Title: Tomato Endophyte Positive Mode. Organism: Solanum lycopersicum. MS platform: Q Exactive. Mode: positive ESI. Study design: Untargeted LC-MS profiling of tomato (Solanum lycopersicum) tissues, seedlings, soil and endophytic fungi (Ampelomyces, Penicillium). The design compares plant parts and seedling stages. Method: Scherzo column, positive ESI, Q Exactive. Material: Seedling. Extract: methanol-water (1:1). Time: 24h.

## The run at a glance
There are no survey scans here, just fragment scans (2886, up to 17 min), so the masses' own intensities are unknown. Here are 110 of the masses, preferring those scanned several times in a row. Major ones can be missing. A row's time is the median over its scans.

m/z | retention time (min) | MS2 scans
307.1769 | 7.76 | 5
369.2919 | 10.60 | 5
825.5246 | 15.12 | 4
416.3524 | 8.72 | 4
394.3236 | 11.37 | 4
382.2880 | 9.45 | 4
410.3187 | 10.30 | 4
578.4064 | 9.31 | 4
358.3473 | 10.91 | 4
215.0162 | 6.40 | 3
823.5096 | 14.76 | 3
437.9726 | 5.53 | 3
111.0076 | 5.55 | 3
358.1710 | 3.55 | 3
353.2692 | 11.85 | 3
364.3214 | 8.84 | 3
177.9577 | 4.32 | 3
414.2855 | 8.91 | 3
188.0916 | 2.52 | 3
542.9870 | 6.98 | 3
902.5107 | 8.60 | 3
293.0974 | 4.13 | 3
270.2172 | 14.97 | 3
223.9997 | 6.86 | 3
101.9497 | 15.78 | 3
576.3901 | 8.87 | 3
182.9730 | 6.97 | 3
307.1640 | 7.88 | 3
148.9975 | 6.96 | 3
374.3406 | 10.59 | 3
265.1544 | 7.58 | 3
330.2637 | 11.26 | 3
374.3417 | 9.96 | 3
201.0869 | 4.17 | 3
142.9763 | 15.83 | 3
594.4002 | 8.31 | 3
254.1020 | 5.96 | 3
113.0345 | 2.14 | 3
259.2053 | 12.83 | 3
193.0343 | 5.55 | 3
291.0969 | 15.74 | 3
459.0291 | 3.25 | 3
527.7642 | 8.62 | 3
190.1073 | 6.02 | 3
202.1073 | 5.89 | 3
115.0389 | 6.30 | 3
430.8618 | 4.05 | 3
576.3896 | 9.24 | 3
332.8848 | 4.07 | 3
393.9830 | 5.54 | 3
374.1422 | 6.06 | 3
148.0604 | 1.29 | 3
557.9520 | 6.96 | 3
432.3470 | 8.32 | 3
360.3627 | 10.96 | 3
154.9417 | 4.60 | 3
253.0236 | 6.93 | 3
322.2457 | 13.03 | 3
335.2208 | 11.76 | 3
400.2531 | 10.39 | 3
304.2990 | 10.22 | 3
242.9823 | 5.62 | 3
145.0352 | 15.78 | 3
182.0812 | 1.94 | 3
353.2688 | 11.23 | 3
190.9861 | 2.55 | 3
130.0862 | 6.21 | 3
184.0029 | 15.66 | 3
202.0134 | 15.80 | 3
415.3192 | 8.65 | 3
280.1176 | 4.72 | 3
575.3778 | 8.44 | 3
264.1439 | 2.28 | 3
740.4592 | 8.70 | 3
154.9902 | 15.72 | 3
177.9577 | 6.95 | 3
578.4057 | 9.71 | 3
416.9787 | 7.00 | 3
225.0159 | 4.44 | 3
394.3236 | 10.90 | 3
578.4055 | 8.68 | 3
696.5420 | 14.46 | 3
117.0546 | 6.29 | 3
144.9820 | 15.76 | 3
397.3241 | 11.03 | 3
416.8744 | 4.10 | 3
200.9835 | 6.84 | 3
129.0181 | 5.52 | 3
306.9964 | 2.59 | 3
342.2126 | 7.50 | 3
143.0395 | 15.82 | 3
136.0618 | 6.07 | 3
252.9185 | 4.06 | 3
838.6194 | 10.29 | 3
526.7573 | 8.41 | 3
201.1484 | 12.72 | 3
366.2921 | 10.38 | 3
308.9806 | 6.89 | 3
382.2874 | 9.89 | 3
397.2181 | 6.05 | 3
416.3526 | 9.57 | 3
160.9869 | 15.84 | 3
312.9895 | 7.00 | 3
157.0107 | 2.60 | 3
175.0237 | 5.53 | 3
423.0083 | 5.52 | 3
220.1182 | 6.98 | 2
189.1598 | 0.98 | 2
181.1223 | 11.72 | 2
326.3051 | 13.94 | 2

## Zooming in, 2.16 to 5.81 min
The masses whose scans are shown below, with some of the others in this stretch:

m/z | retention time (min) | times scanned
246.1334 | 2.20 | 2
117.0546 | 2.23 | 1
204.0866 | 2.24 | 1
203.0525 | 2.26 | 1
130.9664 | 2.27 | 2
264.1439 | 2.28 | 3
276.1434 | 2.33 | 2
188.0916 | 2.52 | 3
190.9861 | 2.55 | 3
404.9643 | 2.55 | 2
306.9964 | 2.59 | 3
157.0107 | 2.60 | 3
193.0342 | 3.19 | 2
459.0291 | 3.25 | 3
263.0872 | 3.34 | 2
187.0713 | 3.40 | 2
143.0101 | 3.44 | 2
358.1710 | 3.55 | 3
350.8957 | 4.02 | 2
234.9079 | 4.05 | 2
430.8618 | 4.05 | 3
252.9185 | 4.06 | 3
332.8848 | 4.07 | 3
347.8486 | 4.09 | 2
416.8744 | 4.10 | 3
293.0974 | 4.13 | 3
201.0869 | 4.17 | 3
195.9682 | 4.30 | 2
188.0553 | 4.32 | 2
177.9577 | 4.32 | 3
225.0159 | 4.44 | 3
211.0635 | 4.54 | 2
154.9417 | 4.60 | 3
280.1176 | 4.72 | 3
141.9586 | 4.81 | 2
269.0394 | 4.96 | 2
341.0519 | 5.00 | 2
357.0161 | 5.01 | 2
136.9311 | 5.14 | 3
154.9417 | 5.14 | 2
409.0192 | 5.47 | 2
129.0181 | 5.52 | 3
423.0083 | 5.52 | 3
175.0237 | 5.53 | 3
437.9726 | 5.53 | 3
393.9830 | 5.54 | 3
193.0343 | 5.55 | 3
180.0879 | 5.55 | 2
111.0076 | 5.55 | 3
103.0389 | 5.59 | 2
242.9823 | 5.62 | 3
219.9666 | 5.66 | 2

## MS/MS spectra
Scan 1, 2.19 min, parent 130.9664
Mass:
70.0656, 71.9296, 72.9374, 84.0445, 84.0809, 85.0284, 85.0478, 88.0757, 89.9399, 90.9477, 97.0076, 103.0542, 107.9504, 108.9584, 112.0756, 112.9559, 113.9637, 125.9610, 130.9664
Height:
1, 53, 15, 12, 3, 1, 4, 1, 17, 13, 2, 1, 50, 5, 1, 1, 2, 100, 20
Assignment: Reads as inorganic or metal-containing ion. Estimated probability 0.80.

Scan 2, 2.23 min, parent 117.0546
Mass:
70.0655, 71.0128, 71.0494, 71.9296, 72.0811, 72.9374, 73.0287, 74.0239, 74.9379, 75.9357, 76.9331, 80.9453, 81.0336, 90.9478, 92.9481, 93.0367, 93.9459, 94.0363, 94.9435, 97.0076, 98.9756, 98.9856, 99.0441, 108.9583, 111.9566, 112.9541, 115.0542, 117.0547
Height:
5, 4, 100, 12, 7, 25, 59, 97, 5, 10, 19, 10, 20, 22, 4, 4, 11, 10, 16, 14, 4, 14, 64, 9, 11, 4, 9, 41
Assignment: C5H9O3+; most likely C5H8O3 as [M+H]+. No structure assigned. Estimated probability 0.72.
Peak formulas, by exact mass: 71.0128 C3H3O2+ | 71.0494 C4H7O+ | 73.0287 C3H5O2+ | 81.0336 C5H5O+ | 99.0441 C5H7O2+ | 117.0547 C5H9O3+ precursor

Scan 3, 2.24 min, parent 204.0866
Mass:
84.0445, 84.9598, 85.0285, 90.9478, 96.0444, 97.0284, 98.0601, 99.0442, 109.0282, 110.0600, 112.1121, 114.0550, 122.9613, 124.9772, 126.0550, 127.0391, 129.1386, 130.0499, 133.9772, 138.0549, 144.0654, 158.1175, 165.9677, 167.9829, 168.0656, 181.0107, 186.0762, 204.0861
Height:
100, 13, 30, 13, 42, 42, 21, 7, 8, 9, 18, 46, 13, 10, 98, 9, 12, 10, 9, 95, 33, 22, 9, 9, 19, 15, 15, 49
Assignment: [M+H-H2O]+ of C8H15NO6; a weak lead is N-acetylglucosamine, CC(=O)NC1C(O)OC(CO)C(O)C1O or something close to it. Estimated probability 0.64. Class: Organooxygen compounds.
Peak formulas, by exact mass: 84.0445 C4H6NO+ | 85.0285 C4H5O2+ | 96.0444 C5H6NO+ | 97.0284 C5H5O2+ | 98.0601 C5H8NO+ | 99.0442 C5H7O2+ | 109.0282 C6H5O2+ | 110.0600 C6H8NO+ | 114.0550 C5H8NO2+ | 126.0550 C6H8NO2+ | 127.0391 C6H7O3+ | 130.0499 C5H8NO3+ | 138.0549 C7H8NO2+ | 144.0654 C6H10NO3+ | 168.0656 C8H10NO3+ | 186.0762 C8H12NO4+ | 204.0861 C8H14NO5+ precursor

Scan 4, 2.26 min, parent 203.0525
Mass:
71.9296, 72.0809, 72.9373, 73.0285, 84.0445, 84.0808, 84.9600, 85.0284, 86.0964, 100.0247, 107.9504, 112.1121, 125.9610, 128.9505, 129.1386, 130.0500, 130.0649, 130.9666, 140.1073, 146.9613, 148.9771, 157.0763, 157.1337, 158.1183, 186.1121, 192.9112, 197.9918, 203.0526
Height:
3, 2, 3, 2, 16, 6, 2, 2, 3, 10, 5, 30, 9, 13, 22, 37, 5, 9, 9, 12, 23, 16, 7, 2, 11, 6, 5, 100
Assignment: Fragments with one fitting formula: 157.0763 C10H9N2+, 130.0649 C9H8N+, 130.0500 C5H8NO3+, 84.0445 C4H6NO+, 73.0285 C3H5O2+.

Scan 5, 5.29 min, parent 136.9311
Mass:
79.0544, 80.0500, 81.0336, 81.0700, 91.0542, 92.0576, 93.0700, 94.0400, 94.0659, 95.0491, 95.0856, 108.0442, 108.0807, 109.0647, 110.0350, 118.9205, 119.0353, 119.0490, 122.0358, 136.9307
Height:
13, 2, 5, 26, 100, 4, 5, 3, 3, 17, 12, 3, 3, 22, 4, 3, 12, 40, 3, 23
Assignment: Unknown.

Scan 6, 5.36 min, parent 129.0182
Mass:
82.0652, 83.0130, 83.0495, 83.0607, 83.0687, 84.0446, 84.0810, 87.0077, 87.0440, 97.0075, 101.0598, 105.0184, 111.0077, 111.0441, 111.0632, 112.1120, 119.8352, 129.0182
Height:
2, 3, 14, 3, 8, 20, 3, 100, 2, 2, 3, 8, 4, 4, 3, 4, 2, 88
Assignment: Best ion formula, uncertain: C5H5O4+. Estimated probability 0.79.
Structure candidates, most likely first: 2-methylidene-1,3-dioxane-4,6-dione, C=C1OC(=O)CC(=O)O1 as [M+H]+: 5% | Acetonedicarboxylic acid, O=C(O)CC(=O)CC(=O)O as [M+H-H2O]+: 5% | 3-acetyloxy-3-oxopropanoic acid, CC(=O)OC(=O)CC(=O)O as [M+H-H2O]+: 4% | 1,4-dioxepine-5,7-dione, O=C1CC(=O)OC=CO1 as [M+H]+: 3% | none of these: 83%
Peak formulas, by exact mass: 87.0077 C3H3O3+ | 129.0182 C5H5O4+ precursor

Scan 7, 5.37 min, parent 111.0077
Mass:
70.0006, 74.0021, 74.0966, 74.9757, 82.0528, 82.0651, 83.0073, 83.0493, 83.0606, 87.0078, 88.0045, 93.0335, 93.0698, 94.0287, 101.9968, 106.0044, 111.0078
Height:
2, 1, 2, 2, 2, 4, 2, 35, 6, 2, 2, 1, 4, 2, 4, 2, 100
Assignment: Composition C5H3O3+; not identified further. Possibly formed in the source.

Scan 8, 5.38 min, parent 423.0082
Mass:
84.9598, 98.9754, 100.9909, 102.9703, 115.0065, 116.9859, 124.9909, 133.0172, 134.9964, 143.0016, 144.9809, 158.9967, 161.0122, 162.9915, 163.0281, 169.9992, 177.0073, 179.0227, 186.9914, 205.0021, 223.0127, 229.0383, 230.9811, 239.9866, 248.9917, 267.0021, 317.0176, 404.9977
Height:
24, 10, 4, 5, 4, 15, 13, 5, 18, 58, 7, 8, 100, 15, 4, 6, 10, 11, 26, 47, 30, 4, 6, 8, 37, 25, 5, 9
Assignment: Reads as metal adduct ion. Estimated probability 0.62.

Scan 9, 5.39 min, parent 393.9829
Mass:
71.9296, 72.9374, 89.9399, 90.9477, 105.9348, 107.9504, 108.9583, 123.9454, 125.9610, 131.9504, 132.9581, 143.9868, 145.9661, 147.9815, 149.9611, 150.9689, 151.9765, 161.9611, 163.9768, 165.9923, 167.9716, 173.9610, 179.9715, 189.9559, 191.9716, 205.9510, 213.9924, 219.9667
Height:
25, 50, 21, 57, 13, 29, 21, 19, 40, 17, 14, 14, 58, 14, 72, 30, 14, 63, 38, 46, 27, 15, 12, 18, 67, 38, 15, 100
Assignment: Reads as inorganic or metal-containing ion. Estimated probability 0.80.

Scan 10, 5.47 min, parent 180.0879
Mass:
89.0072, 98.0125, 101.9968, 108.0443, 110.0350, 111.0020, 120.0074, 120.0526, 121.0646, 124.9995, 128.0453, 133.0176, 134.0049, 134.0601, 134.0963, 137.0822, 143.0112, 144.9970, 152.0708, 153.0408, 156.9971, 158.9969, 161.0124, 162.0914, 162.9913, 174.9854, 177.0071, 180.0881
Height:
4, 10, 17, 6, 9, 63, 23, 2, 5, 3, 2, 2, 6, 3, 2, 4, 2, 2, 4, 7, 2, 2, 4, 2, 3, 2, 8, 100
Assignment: Best ion formula, uncertain: C7H10N5O+.

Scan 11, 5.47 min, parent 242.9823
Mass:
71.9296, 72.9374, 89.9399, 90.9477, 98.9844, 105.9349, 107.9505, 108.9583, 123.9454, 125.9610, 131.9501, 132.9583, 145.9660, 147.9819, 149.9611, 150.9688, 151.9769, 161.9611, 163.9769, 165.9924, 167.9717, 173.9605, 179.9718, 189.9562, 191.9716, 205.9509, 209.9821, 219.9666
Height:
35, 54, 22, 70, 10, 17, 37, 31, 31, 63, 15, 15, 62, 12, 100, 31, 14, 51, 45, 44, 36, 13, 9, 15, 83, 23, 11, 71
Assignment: Reads as inorganic or metal-containing ion. Estimated probability 0.80.

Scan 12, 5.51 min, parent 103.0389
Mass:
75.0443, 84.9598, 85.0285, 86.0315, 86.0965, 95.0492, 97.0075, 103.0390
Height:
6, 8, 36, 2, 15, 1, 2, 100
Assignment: Neutral losses: H2O to 85.0285, CO to 75.0443. Fragments with one fitting formula: 85.0285 C4H5O2+, 75.0443 C3H7O2+.

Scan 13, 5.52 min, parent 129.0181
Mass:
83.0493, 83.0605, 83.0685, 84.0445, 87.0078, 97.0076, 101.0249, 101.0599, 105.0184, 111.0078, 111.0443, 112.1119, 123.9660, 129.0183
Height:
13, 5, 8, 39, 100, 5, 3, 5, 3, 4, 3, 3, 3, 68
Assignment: Best ion formula, uncertain: C5H5O4+. Estimated probability 0.79.
Structure candidates, most likely first: 2-methylidene-1,3-dioxane-4,6-dione, C=C1OC(=O)CC(=O)O1 as [M+H]+: 5% | Acetonedicarboxylic acid, O=C(O)CC(=O)CC(=O)O as [M+H-H2O]+: 5% | 3-acetyloxy-3-oxopropanoic acid, CC(=O)OC(=O)CC(=O)O as [M+H-H2O]+: 4% | 1,4-dioxepine-5,7-dione, O=C1CC(=O)OC=CO1 as [M+H]+: 3% | none of these: 83%
Peak formulas, by exact mass: 87.0078 C3H3O3+ | 129.0183 C5H5O4+ precursor

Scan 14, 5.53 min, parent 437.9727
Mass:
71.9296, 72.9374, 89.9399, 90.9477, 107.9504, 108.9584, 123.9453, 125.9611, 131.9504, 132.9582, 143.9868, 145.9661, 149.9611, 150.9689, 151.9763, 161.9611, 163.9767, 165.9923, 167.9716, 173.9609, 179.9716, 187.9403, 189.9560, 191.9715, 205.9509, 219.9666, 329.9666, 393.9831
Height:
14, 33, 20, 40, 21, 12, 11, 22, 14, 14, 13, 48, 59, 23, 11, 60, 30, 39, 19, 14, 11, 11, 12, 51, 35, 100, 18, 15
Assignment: Reads as inorganic or metal-containing ion. Estimated probability 0.80.

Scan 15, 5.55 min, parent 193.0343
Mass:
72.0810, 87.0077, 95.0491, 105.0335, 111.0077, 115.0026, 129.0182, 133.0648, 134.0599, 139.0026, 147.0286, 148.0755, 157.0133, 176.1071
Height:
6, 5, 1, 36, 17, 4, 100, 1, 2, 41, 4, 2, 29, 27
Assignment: Likely Citric acid, O=C(O)CC(O)(CC(=O)O)C(=O)O (C6H8O7, [M+H]+). Estimated probability 0.87. Class: Carboxylic acids and derivatives.
Structure candidates for C6H8O7 [M+H]+, most likely first: Citric acid, O=C(O)CC(O)(CC(=O)O)C(=O)O: 87% | none of these: 13%
Peak formulas, by exact mass: 87.0077 C3H3O3+ | 111.0077 C5H3O3+ | 115.0026 C4H3O4+ | 129.0182 C5H5O4+ | 157.0133 C6H5O5+

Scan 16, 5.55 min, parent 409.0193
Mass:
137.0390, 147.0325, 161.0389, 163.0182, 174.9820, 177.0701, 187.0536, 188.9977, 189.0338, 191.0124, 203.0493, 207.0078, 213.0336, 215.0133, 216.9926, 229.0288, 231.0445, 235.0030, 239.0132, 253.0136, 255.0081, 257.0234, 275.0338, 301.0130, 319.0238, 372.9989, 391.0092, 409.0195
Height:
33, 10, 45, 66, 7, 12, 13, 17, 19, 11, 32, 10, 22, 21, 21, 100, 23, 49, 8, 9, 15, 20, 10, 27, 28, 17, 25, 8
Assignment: Reads as metal adduct ion. Estimated probability 0.76.

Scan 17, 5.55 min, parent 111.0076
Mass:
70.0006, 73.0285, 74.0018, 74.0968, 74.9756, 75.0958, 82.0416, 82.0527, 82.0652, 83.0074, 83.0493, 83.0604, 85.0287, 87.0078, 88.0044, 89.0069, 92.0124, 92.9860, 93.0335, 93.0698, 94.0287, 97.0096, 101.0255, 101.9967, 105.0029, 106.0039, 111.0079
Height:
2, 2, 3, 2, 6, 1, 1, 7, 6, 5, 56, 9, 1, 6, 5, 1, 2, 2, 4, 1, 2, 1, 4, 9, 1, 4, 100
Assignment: Composition C5H3O3+; not identified further. Possibly formed in the source.

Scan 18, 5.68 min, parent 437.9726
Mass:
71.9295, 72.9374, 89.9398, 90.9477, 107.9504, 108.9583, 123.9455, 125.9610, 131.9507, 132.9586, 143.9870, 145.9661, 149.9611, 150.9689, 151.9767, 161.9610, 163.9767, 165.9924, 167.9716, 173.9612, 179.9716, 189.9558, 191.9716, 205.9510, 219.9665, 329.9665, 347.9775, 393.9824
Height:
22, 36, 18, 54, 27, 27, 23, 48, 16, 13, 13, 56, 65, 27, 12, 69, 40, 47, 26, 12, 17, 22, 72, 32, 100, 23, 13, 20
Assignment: Reads as inorganic or metal-containing ion. Estimated probability 0.80.

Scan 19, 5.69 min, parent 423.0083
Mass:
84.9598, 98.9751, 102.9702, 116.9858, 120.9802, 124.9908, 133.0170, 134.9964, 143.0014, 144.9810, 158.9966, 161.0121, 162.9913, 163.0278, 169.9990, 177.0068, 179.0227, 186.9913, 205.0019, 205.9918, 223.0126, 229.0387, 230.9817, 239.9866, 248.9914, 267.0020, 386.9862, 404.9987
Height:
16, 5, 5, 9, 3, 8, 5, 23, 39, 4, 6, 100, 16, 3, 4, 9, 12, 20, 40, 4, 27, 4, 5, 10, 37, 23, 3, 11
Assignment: Reads as metal adduct ion. Estimated probability 0.62.

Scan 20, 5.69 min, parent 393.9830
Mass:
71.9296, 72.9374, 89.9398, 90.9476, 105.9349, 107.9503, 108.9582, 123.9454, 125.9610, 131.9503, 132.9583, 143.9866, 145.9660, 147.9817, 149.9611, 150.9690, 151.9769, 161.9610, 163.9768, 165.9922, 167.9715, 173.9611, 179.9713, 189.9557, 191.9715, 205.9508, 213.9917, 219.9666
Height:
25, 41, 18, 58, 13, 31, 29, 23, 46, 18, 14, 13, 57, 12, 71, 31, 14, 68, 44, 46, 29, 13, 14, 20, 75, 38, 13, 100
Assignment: Reads as inorganic or metal-containing ion. Estimated probability 0.80.

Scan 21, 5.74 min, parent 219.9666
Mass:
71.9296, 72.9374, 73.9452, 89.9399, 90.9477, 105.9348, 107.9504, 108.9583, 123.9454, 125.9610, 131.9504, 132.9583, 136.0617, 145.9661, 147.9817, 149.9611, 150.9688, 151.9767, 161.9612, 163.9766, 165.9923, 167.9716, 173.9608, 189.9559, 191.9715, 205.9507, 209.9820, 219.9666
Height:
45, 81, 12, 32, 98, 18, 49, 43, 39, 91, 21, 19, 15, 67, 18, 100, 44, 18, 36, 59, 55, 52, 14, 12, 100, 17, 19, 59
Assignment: Reads as inorganic or metal-containing ion. Estimated probability 0.80.

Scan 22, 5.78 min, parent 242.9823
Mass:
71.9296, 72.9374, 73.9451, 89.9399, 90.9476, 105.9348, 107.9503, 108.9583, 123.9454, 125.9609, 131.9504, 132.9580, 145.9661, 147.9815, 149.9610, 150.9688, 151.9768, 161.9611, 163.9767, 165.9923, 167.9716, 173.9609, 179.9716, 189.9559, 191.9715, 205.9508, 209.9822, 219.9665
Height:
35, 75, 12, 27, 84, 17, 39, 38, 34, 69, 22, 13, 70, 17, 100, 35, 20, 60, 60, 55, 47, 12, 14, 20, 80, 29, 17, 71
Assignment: Reads as inorganic or metal-containing ion. Estimated probability 0.80.

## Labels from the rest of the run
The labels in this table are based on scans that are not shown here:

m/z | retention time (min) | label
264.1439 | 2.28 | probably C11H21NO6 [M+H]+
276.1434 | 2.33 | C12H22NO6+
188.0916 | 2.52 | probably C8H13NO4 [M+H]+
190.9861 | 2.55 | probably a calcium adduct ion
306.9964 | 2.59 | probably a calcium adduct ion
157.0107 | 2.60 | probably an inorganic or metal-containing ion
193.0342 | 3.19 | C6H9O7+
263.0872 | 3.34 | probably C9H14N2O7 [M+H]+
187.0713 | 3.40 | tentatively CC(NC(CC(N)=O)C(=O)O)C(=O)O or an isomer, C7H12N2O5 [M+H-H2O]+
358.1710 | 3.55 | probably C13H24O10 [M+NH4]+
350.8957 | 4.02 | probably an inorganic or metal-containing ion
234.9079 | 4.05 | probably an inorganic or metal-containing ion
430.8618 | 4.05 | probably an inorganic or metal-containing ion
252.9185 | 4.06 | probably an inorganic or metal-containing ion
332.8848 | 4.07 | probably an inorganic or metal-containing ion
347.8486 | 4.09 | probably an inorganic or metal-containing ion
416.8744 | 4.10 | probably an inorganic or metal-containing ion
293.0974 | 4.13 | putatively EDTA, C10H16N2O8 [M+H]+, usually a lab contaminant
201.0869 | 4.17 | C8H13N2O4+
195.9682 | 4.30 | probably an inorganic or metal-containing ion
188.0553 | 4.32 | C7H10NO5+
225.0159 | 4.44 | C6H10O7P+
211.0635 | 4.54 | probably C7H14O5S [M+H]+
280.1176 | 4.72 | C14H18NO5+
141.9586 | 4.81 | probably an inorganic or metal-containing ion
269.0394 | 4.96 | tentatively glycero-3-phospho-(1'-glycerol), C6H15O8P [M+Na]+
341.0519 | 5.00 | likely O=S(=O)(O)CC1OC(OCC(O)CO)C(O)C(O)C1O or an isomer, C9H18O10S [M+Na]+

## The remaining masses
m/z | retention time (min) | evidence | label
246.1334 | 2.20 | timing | probably [M+H-H2O]+ of the molecule that gives 264.1439 (C11H21NO6)
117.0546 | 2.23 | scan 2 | probably C5H8O3 [M+H]+
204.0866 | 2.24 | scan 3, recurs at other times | tentatively N-acetylglucosamine or an isomer, C8H15NO6 [M+H-H2O]+ (perhaps background, or a peak's tail)
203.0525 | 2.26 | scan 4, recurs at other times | unassigned (perhaps background, or a peak's tail)
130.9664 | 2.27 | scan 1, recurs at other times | probably an inorganic or metal-containing ion (perhaps background, or a peak's tail)
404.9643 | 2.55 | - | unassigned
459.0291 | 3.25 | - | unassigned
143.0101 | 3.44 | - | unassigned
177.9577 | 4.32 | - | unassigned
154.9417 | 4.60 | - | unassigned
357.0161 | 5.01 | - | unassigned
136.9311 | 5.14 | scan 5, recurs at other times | unassigned (perhaps background, or a peak's tail)
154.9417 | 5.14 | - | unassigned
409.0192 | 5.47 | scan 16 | probably a metal adduct ion
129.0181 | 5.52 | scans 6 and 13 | tentatively C5H5O4+
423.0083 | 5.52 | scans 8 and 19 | probably a metal adduct ion
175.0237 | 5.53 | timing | probably [M+H-H2O]+ of the molecule that gives 193.0343 (likely Citric acid)
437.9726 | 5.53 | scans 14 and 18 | probably an inorganic or metal-containing ion
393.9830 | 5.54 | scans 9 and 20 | probably an inorganic or metal-containing ion
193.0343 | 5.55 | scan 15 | likely Citric acid, C6H8O7 [M+H]+
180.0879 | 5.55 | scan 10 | tentatively C7H10N5O+
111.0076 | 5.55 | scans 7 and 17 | probably C5H3O3+
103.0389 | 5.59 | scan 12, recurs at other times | unassigned (perhaps background, or a peak's tail)
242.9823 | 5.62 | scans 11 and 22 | probably an inorganic or metal-containing ion
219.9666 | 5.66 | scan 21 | probably an inorganic or metal-containing ion

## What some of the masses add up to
- At 2.28 min, 2 masses probably come from one molecule, C11H21NO6: 264.1439 [M+H]+ and 246.1334 [M+H-H2O]+.
- At 5.55 min, 2 masses probably come from one molecule, likely Citric acid (C6H8O7): 193.0343 [M+H]+ and 175.0237 [M+H-H2O]+.